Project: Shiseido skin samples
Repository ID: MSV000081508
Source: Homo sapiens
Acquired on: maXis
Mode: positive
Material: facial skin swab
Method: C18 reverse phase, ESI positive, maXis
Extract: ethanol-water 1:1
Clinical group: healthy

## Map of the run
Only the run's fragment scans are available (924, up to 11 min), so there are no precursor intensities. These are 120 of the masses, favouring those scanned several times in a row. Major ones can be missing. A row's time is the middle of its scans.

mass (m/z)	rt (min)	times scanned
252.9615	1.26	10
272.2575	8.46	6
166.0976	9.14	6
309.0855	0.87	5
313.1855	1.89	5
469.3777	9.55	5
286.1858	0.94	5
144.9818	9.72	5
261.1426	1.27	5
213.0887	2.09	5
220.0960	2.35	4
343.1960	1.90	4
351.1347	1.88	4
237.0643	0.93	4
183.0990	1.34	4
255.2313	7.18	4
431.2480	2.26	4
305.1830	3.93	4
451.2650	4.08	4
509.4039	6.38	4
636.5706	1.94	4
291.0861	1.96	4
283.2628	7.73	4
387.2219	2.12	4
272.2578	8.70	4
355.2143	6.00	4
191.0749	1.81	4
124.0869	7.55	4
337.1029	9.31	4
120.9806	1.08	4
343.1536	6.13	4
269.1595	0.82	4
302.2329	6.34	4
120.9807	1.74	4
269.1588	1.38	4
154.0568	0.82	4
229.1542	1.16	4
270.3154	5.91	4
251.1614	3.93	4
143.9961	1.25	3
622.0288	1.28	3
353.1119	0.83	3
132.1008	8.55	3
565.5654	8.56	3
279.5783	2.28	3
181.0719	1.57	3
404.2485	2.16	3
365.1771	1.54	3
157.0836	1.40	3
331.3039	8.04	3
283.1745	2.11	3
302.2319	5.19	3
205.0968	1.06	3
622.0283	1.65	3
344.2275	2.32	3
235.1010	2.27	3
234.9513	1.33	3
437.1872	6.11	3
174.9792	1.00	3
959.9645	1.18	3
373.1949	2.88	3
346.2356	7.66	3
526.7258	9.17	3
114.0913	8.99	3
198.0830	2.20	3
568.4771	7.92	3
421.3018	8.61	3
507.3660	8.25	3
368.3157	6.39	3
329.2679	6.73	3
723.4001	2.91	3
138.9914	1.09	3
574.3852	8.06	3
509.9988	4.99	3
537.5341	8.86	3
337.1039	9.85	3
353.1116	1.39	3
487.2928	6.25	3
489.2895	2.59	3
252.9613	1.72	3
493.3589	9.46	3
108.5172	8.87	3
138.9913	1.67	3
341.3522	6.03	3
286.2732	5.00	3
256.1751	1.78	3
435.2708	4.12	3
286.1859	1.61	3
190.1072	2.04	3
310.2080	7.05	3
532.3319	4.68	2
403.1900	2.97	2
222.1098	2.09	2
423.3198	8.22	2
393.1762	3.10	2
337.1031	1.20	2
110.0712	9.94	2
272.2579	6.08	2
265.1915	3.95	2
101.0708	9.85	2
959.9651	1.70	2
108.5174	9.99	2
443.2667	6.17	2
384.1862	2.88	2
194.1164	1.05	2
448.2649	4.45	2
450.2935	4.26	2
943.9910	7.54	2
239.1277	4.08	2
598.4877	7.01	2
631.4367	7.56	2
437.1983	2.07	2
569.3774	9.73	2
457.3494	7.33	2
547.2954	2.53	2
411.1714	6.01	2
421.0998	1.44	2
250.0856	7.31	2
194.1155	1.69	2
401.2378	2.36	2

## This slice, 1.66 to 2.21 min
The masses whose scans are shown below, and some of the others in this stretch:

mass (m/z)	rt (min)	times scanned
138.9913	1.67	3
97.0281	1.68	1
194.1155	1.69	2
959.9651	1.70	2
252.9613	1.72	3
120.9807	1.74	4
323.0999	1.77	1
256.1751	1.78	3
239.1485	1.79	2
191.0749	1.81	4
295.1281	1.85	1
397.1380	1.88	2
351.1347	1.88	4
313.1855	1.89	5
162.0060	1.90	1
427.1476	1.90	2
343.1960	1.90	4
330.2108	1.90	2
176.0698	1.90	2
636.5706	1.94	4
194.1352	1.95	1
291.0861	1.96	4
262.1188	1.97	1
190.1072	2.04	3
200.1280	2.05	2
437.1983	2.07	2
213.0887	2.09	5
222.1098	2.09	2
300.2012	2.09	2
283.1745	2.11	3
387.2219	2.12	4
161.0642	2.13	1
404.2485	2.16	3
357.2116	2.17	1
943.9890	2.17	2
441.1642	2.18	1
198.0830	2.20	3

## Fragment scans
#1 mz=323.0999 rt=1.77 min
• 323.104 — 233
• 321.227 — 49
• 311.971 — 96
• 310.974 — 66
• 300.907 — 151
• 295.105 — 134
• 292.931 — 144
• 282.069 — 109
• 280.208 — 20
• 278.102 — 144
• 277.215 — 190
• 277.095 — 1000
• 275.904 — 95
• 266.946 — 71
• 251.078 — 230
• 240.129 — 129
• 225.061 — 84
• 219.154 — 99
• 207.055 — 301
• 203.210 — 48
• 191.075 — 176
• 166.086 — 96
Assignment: Neutral losses: CO to 295.105, CH2O2 to 277.095.

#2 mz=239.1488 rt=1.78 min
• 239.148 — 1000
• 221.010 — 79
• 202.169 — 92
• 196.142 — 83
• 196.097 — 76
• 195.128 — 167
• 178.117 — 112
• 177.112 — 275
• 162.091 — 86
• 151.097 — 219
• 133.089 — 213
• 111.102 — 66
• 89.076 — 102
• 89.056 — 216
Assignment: Tentatively pentaethylene glycol, OCCOCCOCCOCCOCCO (C10H22O6, [M+H]+).

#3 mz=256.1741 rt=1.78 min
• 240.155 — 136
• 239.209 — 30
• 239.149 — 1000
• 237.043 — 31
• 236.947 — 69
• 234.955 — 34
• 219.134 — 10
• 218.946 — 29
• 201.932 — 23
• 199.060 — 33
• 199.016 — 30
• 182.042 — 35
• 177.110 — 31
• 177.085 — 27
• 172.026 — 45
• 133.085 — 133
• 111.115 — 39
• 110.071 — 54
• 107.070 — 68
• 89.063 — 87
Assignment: Elutes with scan 2, and the two masses fit one molecule, C10H22O6, as [M+H]+ there and [M+NH4]+ here. That would make the ion C10H26NO6+.
Annotated peaks: 107.070: C4H11O3+; 133.085: C6H13O3+; 239.149: C10H23O6+

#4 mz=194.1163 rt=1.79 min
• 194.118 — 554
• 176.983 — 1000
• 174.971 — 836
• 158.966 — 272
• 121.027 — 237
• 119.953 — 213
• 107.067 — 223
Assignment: Ion formula probably C11H16NO2+. Much of the strong signal is not assigned to this ion.

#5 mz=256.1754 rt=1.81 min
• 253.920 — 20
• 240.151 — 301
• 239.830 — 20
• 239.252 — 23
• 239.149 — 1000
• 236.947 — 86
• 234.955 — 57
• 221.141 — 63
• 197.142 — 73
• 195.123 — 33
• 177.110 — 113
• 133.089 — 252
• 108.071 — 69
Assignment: Elutes with scan 2, and together they fit one molecule, C10H22O6, as [M+H]+ there and [M+NH4]+ here. The ion is then C10H26NO6+.
Annotated peaks: 221.141: C10H21O5+; 239.149: C10H23O6+

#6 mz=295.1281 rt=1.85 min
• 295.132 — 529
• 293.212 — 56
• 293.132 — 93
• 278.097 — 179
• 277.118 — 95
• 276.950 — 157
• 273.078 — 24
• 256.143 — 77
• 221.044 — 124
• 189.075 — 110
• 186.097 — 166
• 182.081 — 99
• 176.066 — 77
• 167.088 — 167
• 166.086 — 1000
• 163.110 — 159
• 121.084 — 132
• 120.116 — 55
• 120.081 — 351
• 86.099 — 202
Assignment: [M+H]+ of C14H18N2O5; a weak lead is Glutamylphenylalanine, NC(CCC(=O)NC(Cc1ccccc1)C(=O)O)C(=O)O or something close to it. Class: Carboxylic acids and derivatives.
Chance of each structure for C14H18N2O5 [M+H]+: Glutamylphenylalanine, NC(CCC(=O)NC(Cc1ccccc1)C(=O)O)C(=O)O (0.47); CC(=O)NC(CO)C(=O)NC(Cc1ccccc1)C(=O)O (0.06); 4-amino-4-[(1-carboxy-2-phenylethyl)carbamoyl]butanoic acid, NC(CCC(=O)O)C(=O)NC(Cc1ccccc1)C(=O)O (0.03); not listed (0.44)
Annotated peaks: 120.081: C8H10N+; 163.110: C11H15O+; 166.086: C9H12NO2+; 182.081: C9H12NO3+; 189.075: C8H13O5+; 221.044: C11H9O5+; 277.118: C14H17N2O4+; 295.132: C14H19N2O5+ precursor

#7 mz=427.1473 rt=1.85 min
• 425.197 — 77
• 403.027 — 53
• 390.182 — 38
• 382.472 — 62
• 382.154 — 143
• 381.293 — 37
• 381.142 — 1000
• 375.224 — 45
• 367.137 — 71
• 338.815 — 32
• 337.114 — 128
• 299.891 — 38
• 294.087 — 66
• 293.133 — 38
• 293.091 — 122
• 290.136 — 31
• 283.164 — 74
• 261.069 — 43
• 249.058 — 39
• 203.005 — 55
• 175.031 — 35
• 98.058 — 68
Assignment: Ion formula probably C23H21F2N2O4+.
Annotated peaks: 367.137: C22H20FO4+; 381.142: C22H19F2N2O2+

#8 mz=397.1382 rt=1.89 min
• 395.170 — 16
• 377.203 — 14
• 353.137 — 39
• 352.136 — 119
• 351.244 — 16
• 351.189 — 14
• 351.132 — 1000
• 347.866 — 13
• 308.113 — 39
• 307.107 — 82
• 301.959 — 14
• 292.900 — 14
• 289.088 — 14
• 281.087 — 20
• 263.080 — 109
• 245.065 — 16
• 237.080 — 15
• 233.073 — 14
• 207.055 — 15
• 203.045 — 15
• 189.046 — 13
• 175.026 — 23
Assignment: Neutral losses: CH2O2 to 351.132. Ranked ion formulas (unconfirmed): C16H21N4O8+, score 0.09.

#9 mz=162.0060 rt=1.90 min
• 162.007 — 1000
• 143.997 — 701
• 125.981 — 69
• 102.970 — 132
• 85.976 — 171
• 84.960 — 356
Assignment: Likely inorganic or metal-containing ion.

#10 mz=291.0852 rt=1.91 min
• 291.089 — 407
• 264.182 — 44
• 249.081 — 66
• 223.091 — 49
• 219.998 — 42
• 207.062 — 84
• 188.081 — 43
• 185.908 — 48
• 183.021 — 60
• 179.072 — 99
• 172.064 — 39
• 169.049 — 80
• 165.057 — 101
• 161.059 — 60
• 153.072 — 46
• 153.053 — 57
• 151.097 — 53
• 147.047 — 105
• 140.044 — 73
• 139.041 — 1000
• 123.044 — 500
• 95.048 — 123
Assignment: C15H14O6, [M+H]+: epicatechin or an isomer (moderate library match). Oc1cc(O)c2c(c1)OC(c1ccc(O)c(O)c1)C(O)C2 The isomer 3`,4,4`,5,7-Pentahydroxyflavan (Oc1cc(O)c2c(c1)OC(c1ccc(O)c(O)c1)CC2O) fits about as well. Belongs to Phenylpropanoids and polyketides / Flavonoids.
Annotated peaks: 95.048: C6H7O+; 123.044: C7H7O2+; 139.041: C7H7O3+; 161.059: C10H9O2+; 165.057: C9H9O3+; 169.049: C8H9O4+; 179.072: C10H11O3+; 291.089: C15H15O6+ precursor

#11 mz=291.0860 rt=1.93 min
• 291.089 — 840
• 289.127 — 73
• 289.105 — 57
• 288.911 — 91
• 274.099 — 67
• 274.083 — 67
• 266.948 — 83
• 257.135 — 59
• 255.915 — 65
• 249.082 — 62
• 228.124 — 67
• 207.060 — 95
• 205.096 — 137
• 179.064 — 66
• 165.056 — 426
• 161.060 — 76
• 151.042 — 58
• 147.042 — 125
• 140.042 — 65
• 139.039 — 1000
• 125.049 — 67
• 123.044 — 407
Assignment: Likely formula C15H14O6 ([M+H]+, ion C15H15O6+). This scan alone may not settle the call.
Chance of each structure for C15H14O6 [M+H]+: epicatechin, Oc1cc(O)c2c(c1)OC(c1ccc(O)c(O)c1)C(O)C2 (0.23); 2-(2,3-dihydroxyphenyl)-3,4-dihydro-2H-chromene-3,5,7-triol, Oc1cc(O)c2c(c1)OC(c1cccc(O)c1O)C(O)C2 (0.08); Oc1cc(O)c2c(c1)OC(c1cc(O)c(O)c(O)c1)CC2 (0.04); not listed (0.65)
Annotated peaks: 123.044: C7H7O2+; 139.039: C7H7O3+; 161.060: C10H9O2+; 165.056: C9H9O3+; 291.089: C15H15O6+ precursor

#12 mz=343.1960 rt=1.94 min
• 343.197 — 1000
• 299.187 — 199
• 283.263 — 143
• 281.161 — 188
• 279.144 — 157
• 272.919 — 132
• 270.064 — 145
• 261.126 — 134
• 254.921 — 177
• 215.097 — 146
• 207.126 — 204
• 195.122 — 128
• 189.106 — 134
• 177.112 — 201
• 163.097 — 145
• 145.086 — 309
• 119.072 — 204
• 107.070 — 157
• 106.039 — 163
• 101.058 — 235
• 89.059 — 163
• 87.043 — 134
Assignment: Fragments with one fitting formula: 107.070 C4H11O3+, 89.059 C4H9O2+, 87.043 C4H7O2+.

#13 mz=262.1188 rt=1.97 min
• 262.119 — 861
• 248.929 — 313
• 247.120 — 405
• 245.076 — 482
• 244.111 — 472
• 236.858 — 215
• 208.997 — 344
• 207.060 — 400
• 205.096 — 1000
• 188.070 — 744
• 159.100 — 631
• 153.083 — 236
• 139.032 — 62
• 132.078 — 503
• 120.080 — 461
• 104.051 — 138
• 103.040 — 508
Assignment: Ranked ion formulas (unconfirmed): C13H16N3O3+, score 0.90. Top candidate: [M+H]+ of C13H15N3O3. Assuming C13H16N3O3+: assigned ions: 244.111 C13H14N3O2+, 205.096 C11H13N2O2+, 188.070 C11H10NO2+, 120.080 C8H10N+, 104.051 C7H6N+, 103.040 C4H7O3+.

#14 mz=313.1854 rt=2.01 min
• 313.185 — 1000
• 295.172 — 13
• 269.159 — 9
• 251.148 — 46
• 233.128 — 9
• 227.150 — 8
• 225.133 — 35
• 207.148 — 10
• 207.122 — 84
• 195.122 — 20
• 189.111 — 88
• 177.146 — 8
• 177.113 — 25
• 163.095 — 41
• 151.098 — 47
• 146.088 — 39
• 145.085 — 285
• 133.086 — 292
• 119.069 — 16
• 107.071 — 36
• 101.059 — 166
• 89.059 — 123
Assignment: Likely formula C13H28O8 ([M+H]+, ion C13H29O8+).
Chance of each structure for C13H28O8 [M+H]+: OCCOCCOCCOCC(O)COCCOCCO (in silico) (0.10); pentaerythritol ethoxylate (3/4 EO/OH), OCCOCC(COCCO)(COCCO)COCCO (0.06); OCCOCCOCCOCCOCC(O)COCCO (in silico) (0.03); not listed (0.81)
Annotated peaks: 89.059: C4H9O2+; 101.059: C5H9O2+; 107.071: C4H11O3+; 119.069: C5H11O3+; 133.086: C6H13O3+; 145.085: C7H13O3+; 151.098: C6H15O4+; 163.095: C7H15O4+; 177.113: C8H17O4+; 195.122: C8H19O5+; 207.122: C9H19O5+; 225.133: C9H21O6+; 251.148: C11H23O6+; 313.185: C13H29O8+ precursor

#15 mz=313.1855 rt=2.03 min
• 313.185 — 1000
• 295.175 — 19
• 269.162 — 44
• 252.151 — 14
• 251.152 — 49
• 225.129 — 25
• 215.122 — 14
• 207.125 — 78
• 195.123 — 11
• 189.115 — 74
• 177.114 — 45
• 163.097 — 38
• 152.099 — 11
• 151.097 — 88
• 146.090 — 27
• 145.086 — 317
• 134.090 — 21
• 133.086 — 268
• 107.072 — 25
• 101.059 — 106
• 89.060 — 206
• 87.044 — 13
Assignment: Likely formula C13H28O8 ([M+H]+, ion C13H29O8+). Class: Glycerolipids.
Annotated peaks: 87.044: C4H7O2+; 89.060: C4H9O2+; 101.059: C5H9O2+; 107.072: C4H11O3+; 133.086: C6H13O3+; 145.086: C7H13O3+; 151.097: C6H15O4+; 163.097: C7H15O4+; 177.114: C8H17O4+; 207.125: C9H19O5+; 269.162: C11H25O7+; 295.175: C13H27O7+; 313.185: C13H29O8+ precursor

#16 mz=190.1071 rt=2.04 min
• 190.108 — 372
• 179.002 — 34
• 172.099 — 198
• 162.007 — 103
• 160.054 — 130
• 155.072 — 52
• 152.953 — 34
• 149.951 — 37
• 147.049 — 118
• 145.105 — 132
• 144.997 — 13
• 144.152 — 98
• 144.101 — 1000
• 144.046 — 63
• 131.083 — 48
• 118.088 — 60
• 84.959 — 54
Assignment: Ion formula C8H16NO4+; adduct and structure open. Class: Carboxylic acids and derivatives. This scan alone may not settle the call.
Annotated peaks: 118.088: C5H12NO2+; 144.101: C7H14NO2+; 155.072: C8H11O3+; 190.108: C8H16NO4+ precursor

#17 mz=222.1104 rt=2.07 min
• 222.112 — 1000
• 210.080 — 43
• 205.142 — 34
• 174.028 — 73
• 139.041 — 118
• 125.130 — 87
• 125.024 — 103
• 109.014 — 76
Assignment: Likely formula C10H17NO3 ([M+Na]+, ion C10H17NNaO3+). Class: Carboxylic acids and derivatives. Another ion of the same compound would help confirm this.
Annotated peaks: 125.024: C6H5O3+; 139.041: C7H7O3+; 222.112: C10H17NNaO3+ precursor

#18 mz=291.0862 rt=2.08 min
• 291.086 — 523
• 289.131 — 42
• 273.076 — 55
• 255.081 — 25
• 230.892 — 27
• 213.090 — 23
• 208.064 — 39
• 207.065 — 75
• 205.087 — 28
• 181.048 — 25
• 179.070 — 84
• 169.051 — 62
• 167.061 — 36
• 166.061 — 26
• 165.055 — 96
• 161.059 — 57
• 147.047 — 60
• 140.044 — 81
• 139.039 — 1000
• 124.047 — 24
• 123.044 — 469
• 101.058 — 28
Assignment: [M+H]+ of C15H14O6. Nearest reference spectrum epicatechin, Oc1cc(O)c2c(c1)OC(c1ccc(O)c(O)c1)C(O)C2; the fit is partial, so an isomer is as likely. The isomer 3`,4,4`,5,7-Pentahydroxyflavan (Oc1cc(O)c2c(c1)OC(c1ccc(O)c(O)c1)CC2O) fits about as well. Belongs to Phenylpropanoids and polyketides / Flavonoids.
Annotated peaks: 123.044: C7H7O2+; 139.039: C7H7O3+; 161.059: C10H9O2+; 165.055: C9H9O3+; 169.051: C8H9O4+; 179.070: C10H11O3+; 181.048: C9H9O4+; 207.065: C11H11O4+; 273.076: C15H13O5+; 291.086: C15H15O6+ precursor

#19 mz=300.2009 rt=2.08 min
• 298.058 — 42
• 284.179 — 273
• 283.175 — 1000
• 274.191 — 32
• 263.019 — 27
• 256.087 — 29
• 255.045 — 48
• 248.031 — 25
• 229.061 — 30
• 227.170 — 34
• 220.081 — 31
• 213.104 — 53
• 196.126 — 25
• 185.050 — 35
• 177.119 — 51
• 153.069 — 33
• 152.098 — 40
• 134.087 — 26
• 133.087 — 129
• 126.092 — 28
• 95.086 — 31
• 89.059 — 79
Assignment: Ion formula C12H30NO7+; adduct and structure open. Another ion of the same compound would help confirm this.
Annotated peaks: 89.059: C4H9O2+; 133.087: C6H13O3+; 283.175: C12H27O7+

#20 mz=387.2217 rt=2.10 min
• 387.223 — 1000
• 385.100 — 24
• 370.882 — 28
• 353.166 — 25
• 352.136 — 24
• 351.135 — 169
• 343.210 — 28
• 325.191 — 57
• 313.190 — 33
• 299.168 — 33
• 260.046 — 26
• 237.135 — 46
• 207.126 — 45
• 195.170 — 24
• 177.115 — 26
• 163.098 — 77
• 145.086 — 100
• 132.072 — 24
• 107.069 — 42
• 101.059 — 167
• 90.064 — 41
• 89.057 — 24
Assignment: Fragments with one fitting formula: 107.069 C4H11O3+.

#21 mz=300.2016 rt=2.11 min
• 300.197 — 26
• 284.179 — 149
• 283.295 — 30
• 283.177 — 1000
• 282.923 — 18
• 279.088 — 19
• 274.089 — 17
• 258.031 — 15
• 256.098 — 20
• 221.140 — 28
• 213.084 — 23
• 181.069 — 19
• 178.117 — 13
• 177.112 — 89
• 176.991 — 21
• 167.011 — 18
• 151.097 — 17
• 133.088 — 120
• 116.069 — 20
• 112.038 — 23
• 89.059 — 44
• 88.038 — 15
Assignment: [M+NH4]+ of C12H26O7: Hexaethylene glycol, OCCOCCOCCOCCOCCOCCO. Class: Organooxygen compounds.
Chance of each structure for C12H26O7 [M+NH4]+: Hexaethylene glycol, OCCOCCOCCOCCOCCOCCO (0.94); not listed (0.06)
Annotated peaks: 89.059: C4H9O2+ (*CCOCCO); 133.088: C6H13O3+ (*CCOCCOCCO); 283.177: C12H27O7+

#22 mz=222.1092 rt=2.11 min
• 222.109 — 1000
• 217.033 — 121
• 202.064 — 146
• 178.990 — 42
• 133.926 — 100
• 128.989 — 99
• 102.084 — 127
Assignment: Ion formula C10H17NNaO3+; adduct and structure open. Another ion of the same compound would help confirm this.

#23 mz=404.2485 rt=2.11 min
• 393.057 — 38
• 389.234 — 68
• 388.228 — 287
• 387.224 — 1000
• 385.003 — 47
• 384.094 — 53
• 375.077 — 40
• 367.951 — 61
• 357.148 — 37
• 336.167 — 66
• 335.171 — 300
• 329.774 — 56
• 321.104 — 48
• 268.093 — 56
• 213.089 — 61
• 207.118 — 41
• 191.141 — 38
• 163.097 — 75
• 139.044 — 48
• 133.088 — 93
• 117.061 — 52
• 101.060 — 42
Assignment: Neutral losses: NH3 to 387.224. Ranked ion formulas (unconfirmed): C20H38NO5S+, score 0.13.

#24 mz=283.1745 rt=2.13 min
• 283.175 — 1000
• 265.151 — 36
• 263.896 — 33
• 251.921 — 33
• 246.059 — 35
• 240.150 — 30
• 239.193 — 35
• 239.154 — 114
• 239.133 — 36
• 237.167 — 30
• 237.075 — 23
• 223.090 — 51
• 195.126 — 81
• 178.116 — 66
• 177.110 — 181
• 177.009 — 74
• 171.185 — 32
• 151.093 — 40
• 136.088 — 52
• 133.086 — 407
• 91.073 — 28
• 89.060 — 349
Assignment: Appears at about the same time as scan 21, and together they fit one molecule, C12H26O7, as [M+NH4]+ there and [M+H]+ here. [M+H]+ of C12H26O7; a weak lead is Hexaethylene glycol, OCCOCCOCCOCCOCCOCCO or something close to it. This scan alone may not settle the call.
Chance of each structure for C12H26O7 [M+H]+: Hexaethylene glycol, OCCOCCOCCOCCOCCOCCO (0.31); CC(O)OCCOCCOCCOCCOCCO (0.03); not listed (0.66)
Annotated peaks: 89.060: C4H9O2+; 133.086: C6H13O3+; 237.167: C11H25O5+; 283.175: C12H27O7+ precursor

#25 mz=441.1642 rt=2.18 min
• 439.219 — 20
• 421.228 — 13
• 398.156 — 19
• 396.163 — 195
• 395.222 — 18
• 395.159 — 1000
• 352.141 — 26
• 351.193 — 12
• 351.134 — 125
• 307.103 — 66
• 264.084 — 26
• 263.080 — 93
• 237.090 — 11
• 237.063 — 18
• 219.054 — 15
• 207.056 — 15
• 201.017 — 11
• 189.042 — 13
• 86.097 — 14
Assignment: Neutral losses: CH2O2 to 395.159. Ranked ion formulas (unconfirmed): C21H26N2NaO7+, score 0.17.

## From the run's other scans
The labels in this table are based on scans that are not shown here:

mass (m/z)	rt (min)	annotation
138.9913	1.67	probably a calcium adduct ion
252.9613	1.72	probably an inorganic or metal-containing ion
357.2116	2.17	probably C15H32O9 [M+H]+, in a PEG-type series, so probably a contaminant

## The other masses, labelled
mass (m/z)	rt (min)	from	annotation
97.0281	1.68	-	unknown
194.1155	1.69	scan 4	tentatively C11H16NO2+ (the spectrum may be mixed)
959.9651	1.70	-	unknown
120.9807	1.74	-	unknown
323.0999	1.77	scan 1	unknown
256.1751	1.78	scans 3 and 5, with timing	probably [M+NH4]+ of the molecule that gives 239.1485 (tentatively pentaethylene glycol), usually a lab contaminant
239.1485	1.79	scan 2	tentatively pentaethylene glycol, C10H22O6 [M+H]+, usually a lab contaminant
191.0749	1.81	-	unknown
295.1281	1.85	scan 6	tentatively Glutamylphenylalanine or an isomer, C14H18N2O5 [M+H]+
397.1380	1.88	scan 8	unknown
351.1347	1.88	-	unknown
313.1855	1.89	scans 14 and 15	probably C13H28O8 [M+H]+, in a PEG-type series, so probably a contaminant
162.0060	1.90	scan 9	probably an inorganic or metal-containing ion
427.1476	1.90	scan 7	tentatively C23H21F2N2O4+
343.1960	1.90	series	likely a PEG-type polymer or detergent, in a series 44.026 Da apart in neutral mass
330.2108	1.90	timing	probably [M+NH4]+ of the molecule that gives 313.1855 (C13H28O8), in a PEG-type series, so probably a contaminant
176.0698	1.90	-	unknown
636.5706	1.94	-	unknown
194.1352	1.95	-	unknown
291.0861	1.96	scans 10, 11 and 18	tentatively epicatechin or an isomer, C15H14O6 [M+H]+
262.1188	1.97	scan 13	unknown
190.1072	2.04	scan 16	probably C8H16NO4+
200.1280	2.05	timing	probably [M+H]+ of the molecule that gives 222.1098 (C10H17NO3)
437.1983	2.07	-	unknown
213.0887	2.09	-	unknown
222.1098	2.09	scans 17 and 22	probably C10H17NO3 [M+Na]+
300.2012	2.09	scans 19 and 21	Hexaethylene glycol, C12H26O7 [M+NH4]+, usually a lab contaminant
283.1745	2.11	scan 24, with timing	probably [M+H]+ of the molecule that gives 300.2012 (Hexaethylene glycol), usually a lab contaminant
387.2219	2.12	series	likely a PEG-type polymer or detergent, in a series 44.026 Da apart in neutral mass
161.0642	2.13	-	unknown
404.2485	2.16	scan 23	unknown
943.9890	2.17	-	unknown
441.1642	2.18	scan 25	unknown
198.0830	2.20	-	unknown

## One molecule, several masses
- At 1.79 min, 2 masses probably come from one molecule, tentatively pentaethylene glycol (C10H22O6), usually a lab contaminant: 239.1485 [M+H]+ and 256.1751 [M+NH4]+.
- At 1.89 min, 2 masses probably come from one molecule, C13H28O8, in a PEG-type series, so probably a contaminant: 313.1855 [M+H]+ and 330.2108 [M+NH4]+.
- At 2.09 min, 2 masses probably come from one molecule, C10H17NO3: 222.1098 [M+Na]+ and 200.1280 [M+H]+.
- At 2.09 min, 2 masses probably come from one molecule, Hexaethylene glycol (C12H26O7), usually a lab contaminant: 300.2012 [M+NH4]+ and 283.1745 [M+H]+.